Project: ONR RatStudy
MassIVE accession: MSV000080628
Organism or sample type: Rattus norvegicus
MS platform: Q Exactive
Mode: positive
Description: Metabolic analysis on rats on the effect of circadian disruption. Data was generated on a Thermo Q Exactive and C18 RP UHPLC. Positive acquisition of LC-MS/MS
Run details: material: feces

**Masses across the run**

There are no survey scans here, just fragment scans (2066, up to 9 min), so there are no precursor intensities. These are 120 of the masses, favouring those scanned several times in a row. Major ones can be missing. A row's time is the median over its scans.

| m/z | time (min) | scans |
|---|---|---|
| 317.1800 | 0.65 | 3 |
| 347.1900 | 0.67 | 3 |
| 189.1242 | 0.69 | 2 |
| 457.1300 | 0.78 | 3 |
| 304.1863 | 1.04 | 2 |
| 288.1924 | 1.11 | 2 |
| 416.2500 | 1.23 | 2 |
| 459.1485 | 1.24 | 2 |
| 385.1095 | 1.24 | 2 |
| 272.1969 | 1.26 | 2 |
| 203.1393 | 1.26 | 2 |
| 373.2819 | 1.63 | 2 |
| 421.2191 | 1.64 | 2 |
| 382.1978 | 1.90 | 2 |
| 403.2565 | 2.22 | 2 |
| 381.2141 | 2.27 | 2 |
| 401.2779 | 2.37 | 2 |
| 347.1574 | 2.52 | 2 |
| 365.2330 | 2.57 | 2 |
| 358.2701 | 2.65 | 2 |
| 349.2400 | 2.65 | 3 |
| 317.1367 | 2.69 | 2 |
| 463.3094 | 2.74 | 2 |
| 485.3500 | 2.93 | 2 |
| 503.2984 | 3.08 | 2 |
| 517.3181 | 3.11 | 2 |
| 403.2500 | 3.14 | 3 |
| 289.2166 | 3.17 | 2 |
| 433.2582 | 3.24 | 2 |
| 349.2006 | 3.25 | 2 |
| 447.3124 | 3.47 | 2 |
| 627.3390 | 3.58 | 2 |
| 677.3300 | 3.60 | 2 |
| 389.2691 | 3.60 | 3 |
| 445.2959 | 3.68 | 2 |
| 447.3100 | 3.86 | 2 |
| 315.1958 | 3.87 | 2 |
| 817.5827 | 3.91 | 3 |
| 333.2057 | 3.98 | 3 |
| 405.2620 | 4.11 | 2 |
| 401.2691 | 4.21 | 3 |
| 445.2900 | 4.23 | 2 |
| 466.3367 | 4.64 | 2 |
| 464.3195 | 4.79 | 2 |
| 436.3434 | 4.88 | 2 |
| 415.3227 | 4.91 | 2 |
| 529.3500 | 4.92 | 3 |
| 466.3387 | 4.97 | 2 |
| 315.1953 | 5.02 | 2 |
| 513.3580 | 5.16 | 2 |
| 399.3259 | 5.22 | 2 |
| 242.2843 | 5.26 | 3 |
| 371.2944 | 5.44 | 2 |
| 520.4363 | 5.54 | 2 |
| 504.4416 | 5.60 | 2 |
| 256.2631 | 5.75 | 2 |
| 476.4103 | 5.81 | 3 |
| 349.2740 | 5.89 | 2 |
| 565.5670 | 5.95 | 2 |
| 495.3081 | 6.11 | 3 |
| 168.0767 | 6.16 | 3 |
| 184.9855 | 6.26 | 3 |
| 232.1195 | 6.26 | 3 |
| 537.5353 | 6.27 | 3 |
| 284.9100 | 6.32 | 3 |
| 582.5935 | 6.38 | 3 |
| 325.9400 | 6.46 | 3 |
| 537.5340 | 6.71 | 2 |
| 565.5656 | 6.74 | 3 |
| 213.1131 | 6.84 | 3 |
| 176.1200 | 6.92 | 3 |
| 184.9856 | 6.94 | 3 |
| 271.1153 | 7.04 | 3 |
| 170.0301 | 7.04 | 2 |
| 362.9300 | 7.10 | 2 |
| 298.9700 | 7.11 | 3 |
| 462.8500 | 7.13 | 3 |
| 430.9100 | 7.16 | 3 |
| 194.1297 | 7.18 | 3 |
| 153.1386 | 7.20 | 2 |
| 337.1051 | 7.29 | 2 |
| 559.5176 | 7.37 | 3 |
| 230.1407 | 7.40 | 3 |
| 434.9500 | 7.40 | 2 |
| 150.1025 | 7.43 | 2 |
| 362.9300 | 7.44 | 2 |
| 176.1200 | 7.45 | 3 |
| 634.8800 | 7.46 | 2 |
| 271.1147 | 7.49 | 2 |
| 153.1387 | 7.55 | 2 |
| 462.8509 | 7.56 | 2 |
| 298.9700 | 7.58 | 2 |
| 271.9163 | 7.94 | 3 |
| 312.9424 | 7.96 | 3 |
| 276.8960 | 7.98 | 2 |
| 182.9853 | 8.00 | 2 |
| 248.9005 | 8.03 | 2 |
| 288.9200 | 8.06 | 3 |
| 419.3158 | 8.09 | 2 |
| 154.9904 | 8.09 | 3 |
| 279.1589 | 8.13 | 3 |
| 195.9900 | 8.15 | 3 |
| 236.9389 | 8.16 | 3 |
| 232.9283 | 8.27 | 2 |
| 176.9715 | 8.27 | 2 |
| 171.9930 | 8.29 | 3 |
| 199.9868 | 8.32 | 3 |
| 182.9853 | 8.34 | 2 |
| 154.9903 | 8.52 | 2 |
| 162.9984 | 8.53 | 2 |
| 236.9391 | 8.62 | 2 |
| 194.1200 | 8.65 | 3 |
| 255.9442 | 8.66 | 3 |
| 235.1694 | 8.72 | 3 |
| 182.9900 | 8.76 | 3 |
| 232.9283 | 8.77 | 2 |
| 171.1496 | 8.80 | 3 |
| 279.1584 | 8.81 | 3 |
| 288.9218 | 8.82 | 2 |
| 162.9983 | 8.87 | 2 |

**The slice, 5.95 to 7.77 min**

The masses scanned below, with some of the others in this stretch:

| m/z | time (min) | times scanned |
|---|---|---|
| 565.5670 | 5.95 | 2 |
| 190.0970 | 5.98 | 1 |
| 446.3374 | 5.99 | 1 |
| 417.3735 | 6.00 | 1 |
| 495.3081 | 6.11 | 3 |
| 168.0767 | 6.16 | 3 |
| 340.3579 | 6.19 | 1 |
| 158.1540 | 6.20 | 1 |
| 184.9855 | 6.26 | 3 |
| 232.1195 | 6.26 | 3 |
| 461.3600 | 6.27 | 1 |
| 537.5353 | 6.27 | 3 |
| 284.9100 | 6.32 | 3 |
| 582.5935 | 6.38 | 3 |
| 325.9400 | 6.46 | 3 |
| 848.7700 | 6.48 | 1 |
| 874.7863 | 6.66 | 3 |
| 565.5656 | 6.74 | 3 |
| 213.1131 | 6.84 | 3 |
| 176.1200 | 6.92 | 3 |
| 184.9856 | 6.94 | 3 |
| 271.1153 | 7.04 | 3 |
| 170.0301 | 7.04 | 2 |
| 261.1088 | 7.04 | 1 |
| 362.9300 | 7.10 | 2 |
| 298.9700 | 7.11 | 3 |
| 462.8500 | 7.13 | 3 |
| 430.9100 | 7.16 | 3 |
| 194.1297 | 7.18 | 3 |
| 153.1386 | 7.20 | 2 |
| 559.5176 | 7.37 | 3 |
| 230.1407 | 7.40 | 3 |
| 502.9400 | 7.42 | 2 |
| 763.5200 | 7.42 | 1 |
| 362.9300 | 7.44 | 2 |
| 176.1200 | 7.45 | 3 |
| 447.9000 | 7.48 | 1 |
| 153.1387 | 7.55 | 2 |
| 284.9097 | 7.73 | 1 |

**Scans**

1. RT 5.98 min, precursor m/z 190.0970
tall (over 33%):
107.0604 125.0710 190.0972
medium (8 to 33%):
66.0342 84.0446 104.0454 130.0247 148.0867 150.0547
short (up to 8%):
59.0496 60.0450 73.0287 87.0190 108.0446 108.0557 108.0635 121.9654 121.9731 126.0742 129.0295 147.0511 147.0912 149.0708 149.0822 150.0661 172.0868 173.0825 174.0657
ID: C10H12N3O+; most likely C10H11N3O as [M+H]+. No structure assigned.
Possible structures for C10H11N3O [M+H]+ (probability):
- Cc1cc(C)n2c(=O)cc(C)nc2n1 (in silico), p=0.22
- not listed, p=0.78
Assigned peaks:
- 190.0972 precursor
- 172.0868 C10H10N3+ (loss of H2O)
- 150.0661 C7H8N3O+ (loss of C3H4)
- 149.0708 C8H9N2O+ (loss of C2H3N)
- 148.0867 C8H10N3+ (loss of C2H2O)
- 147.0912 C9H11N2+ (loss of HNCO)
- 125.0710 C6H9N2O+ (loss of C4H3N)
- 108.0557 C5H6N3+ (loss of C5H6O)
- 107.0604 C6H7N2+ (loss of C4H5NO)
- 84.0446 C4H6NO+
- 66.0342 C4H4N+
- 59.0496 C3H7O+

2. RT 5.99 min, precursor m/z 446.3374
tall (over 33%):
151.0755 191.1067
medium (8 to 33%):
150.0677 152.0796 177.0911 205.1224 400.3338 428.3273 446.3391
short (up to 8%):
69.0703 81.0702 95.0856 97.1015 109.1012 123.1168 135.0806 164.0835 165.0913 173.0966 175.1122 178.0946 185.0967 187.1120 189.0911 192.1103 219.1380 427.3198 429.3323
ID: Ion C26H44N3O3+; neutral C26H43N3O3, RDBE 7; structure open.
Assigned peaks:
- 446.3391 precursor
- 428.3273 C26H42N3O2+ (loss of H2O)
- 400.3338 C25H42N3O+ (loss of CH2O2)
- 205.1224 C13H17O2+
- 191.1067 C12H15O2+
- 189.0911 C12H13O2+
- 187.1120 C13H15O+
- 185.0967 C13H13O+
- 177.0911 C11H13O2+
- 175.1122 C12H15O+
- 173.0966 C12H13O+
- 151.0755 C9H11O2+
- 150.0677 C9H10O2+•
- 109.1012 C8H13+
- 95.0856 C7H11+
- 81.0702 C6H9+
- 69.0703 C5H9+

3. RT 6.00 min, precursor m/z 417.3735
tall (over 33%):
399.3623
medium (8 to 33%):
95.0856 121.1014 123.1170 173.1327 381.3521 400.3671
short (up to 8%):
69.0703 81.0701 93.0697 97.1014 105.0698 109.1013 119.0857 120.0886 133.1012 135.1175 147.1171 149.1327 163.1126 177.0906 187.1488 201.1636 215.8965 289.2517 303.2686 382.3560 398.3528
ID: C28H49O2+; most likely C28H48O2 as [M+H]+. No structure assigned.
Possible structures for C28H48O2 [M+H]+ (probability):
- CC(C)CCCC(C)C1CC(C)(O)C2C3=CCC4CC(O)CCC4(C)C3CCC12C, p=0.11
- CC(C)CCCC(C)C1CC(O)C2(C)C3=CCC4CC(O)CCC4(C)C3CCC12C, p=0.05
- CC(C)CCCC(C)C1CCC2C3C(CCC12C)C1(C)CCC(O)CC1=CC3(C)O, p=0.03
- not listed, p=0.81
Assigned peaks:
- 399.3623 C28H47O+ (loss of H2O)
- 381.3521 C28H45+ (loss of 2 H2O)
- 289.2517 C20H33O+
- 173.1327 C13H17+
- 147.1171 C11H15+
- 135.1175 C10H15+
- 123.1170 C9H15+
- 121.1014 C9H13+
- 119.0857 C9H11+
- 109.1013 C8H13+
- 95.0856 C7H11+
- 81.0701 C6H9+

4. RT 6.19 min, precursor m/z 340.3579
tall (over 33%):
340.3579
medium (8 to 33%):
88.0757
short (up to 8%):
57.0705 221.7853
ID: Ion formula C22H46NO+; adduct and structure open.
Possible structures for C22H45NO [M+H]+ (probability):
- Docosanamide, CCCCCCCCCCCCCCCCCCCCCC(N)=O, p=0.24
- 4-octadecylmorpholine, CCCCCCCCCCCCCCCCCCN1CCOCC1, p=0.07
- 4-(16-methylheptadecyl)morpholine, CC(C)CCCCCCCCCCCCCCCN1CCOCC1, p=0.05
- not listed, p=0.64
Assigned peaks:
- 340.3579 precursor
- 88.0757 C4H10NO+
- 57.0705 C4H9+

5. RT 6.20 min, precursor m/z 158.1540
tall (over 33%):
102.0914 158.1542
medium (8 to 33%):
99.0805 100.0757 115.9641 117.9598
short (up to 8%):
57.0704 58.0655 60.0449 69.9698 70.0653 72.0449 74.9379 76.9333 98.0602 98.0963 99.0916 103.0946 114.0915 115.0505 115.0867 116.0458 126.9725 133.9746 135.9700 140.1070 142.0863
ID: C9H20NO+; most likely C9H19NO as [M+H]+. No structure assigned.
Assigned peaks:
- 158.1542 precursor
- 114.0915 C6H12NO+ (loss of C3H8)
- 102.0914 C5H12NO+ (loss of C4H8)
- 100.0757 C5H10NO+ (loss of C4H10)
- 99.0805 C6H11O+ (loss of C3H9N)
- 98.0963 C6H12N+ (loss of C3H8O)
- 72.0449 C3H6NO+ (loss of C6H14)
- 70.0653 C4H8N+ (loss of C5H12O)
- 60.0449 C2H6NO+ (loss of C7H14)
- 58.0655 C3H8N+
- 57.0704 C4H9+

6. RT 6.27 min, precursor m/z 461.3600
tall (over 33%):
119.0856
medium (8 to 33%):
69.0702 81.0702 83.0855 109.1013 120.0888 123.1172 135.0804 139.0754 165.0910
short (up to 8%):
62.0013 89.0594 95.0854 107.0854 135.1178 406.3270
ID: Ion formula C29H49O4+; adduct and structure open.
Assigned peaks:
- 165.0910 C10H13O2+
- 139.0754 C8H11O2+
- 135.1178 C10H15+
- 135.0804 C9H11O+
- 123.1172 C9H15+
- 119.0856 C9H11+
- 109.1013 C8H13+
- 107.0854 C8H11+
- 95.0854 C7H11+
- 83.0855 C6H11+
- 81.0702 C6H9+
- 69.0702 C5H9+

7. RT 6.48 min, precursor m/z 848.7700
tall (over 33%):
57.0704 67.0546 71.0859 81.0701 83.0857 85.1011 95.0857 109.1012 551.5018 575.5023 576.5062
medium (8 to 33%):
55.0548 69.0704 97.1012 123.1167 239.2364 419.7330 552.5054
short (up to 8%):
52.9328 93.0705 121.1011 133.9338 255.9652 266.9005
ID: Lipid: TG 50:2 (C53H98O6, [M+NH4]+). Only the total of carbons and double bonds is known.
Assigned peaks:
- 575.5023 C37H67O4+
- 551.5018 C35H67O4+
- 239.2364 C16H31O+
- 123.1167 C9H15+
- 121.1011 C9H13+
- 109.1012 C8H13+
- 97.1012 C7H13+
- 95.0857 C7H11+
- 93.0705 C7H9+
- 85.1011 C6H13+
- 83.0857 C6H11+
- 81.0701 C6H9+
- 71.0859 C5H11+
- 69.0704 C5H9+
- 67.0546 C5H7+
- 57.0704 C4H9+
- 55.0548 C4H7+

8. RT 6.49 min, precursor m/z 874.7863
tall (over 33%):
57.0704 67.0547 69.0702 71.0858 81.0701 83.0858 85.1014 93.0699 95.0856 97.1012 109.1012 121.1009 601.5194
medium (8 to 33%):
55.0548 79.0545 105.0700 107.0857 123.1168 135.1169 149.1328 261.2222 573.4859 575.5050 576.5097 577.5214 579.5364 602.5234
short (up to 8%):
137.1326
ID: [M+NH4]+ of TG 52:3, C55H100O6 (rule-based lipid annotation).
Assigned peaks:
- 601.5194 C39H69O4+
- 579.5364 C37H71O4+
- 577.5214 C37H69O4+
- 575.5050 C37H67O4+
- 573.4859 C37H65O4+
- 261.2222 C18H29O+
- 149.1328 C11H17+
- 137.1326 C10H17+
- 135.1169 C10H15+
- 123.1168 C9H15+
- 121.1009 C9H13+
- 109.1012 C8H13+
- 107.0857 C8H11+
- 105.0700 C8H9+
- 97.1012 C7H13+
- 95.0856 C7H11+
- 93.0699 C7H9+
- 85.1014 C6H13+
- 83.0858 C6H11+
- 81.0701 C6H9+
- 79.0545 C6H7+
- 71.0858 C5H11+
- 69.0702 C5H9+
- 67.0547 C5H7+
- 57.0704 C4H9+
- 55.0548 C4H7+

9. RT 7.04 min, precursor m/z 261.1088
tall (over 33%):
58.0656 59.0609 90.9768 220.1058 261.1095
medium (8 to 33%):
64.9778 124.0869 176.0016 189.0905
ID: By mass alone: 59.0609 C2H7N2+, 58.0656 C3H8N+.

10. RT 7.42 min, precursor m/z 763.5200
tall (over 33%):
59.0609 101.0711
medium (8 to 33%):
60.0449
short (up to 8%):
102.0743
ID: By mass alone: 101.0711 C4H9N2O+, 60.0449 C2H6NO+, 59.0609 C2H7N2+.

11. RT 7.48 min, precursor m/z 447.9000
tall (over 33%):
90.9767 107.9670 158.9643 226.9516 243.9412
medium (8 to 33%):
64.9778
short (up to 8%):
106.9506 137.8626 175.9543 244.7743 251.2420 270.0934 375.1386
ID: Reads as inorganic or metal-containing ion.

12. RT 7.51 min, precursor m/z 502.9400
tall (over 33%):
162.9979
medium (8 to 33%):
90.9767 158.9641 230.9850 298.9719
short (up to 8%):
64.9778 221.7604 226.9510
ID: Reads as inorganic or metal-containing ion.

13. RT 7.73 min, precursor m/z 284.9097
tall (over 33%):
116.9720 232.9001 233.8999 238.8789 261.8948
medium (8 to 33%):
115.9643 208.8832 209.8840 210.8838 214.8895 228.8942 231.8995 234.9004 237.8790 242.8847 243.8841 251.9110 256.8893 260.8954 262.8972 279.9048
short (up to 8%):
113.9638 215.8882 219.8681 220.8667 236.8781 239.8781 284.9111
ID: Reads as inorganic or metal-containing ion.

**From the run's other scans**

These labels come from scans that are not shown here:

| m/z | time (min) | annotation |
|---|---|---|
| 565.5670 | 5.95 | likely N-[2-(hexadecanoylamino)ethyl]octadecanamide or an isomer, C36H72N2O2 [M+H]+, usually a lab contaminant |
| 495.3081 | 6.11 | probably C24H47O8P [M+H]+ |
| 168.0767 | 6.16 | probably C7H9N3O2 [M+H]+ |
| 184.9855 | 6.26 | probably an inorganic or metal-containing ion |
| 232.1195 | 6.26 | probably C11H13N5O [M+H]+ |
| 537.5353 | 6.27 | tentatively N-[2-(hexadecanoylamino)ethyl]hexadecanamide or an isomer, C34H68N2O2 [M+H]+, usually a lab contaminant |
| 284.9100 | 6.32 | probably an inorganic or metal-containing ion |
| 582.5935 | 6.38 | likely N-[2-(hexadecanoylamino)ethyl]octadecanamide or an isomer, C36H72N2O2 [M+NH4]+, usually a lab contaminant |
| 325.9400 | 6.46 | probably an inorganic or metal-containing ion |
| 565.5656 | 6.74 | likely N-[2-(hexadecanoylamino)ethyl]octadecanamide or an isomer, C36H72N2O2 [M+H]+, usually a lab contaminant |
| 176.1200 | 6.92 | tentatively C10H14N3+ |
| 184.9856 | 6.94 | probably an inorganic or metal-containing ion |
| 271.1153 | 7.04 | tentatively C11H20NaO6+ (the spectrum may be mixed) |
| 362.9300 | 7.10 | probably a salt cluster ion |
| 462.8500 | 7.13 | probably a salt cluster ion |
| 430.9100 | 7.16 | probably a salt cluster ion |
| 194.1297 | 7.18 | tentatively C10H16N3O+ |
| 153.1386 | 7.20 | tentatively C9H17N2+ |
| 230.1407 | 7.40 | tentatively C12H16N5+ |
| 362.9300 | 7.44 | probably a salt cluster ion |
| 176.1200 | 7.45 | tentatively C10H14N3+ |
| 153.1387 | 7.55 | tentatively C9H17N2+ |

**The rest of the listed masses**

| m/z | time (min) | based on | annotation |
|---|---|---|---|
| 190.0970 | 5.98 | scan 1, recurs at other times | probably C10H11N3O [M+H]+ (perhaps background, or a peak's tail) |
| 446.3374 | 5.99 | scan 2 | C26H44N3O3+ |
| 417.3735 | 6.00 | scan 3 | probably C28H48O2 [M+H]+ |
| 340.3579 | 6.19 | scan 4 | C22H46NO+ |
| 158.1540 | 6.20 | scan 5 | probably C9H19NO [M+H]+ |
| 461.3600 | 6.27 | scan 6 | C29H49O4+ |
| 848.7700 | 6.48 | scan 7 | TG 50:2, C53H98O6 [M+NH4]+ |
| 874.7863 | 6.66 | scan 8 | TG 52:3, C55H100O6 [M+NH4]+ |
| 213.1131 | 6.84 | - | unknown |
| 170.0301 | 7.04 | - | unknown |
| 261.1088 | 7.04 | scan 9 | unknown |
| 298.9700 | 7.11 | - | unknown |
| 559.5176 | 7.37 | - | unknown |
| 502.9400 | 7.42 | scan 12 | probably an inorganic or metal-containing ion |
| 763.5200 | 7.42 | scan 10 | unknown |
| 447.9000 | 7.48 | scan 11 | probably an inorganic or metal-containing ion |
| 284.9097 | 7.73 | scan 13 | probably an inorganic or metal-containing ion |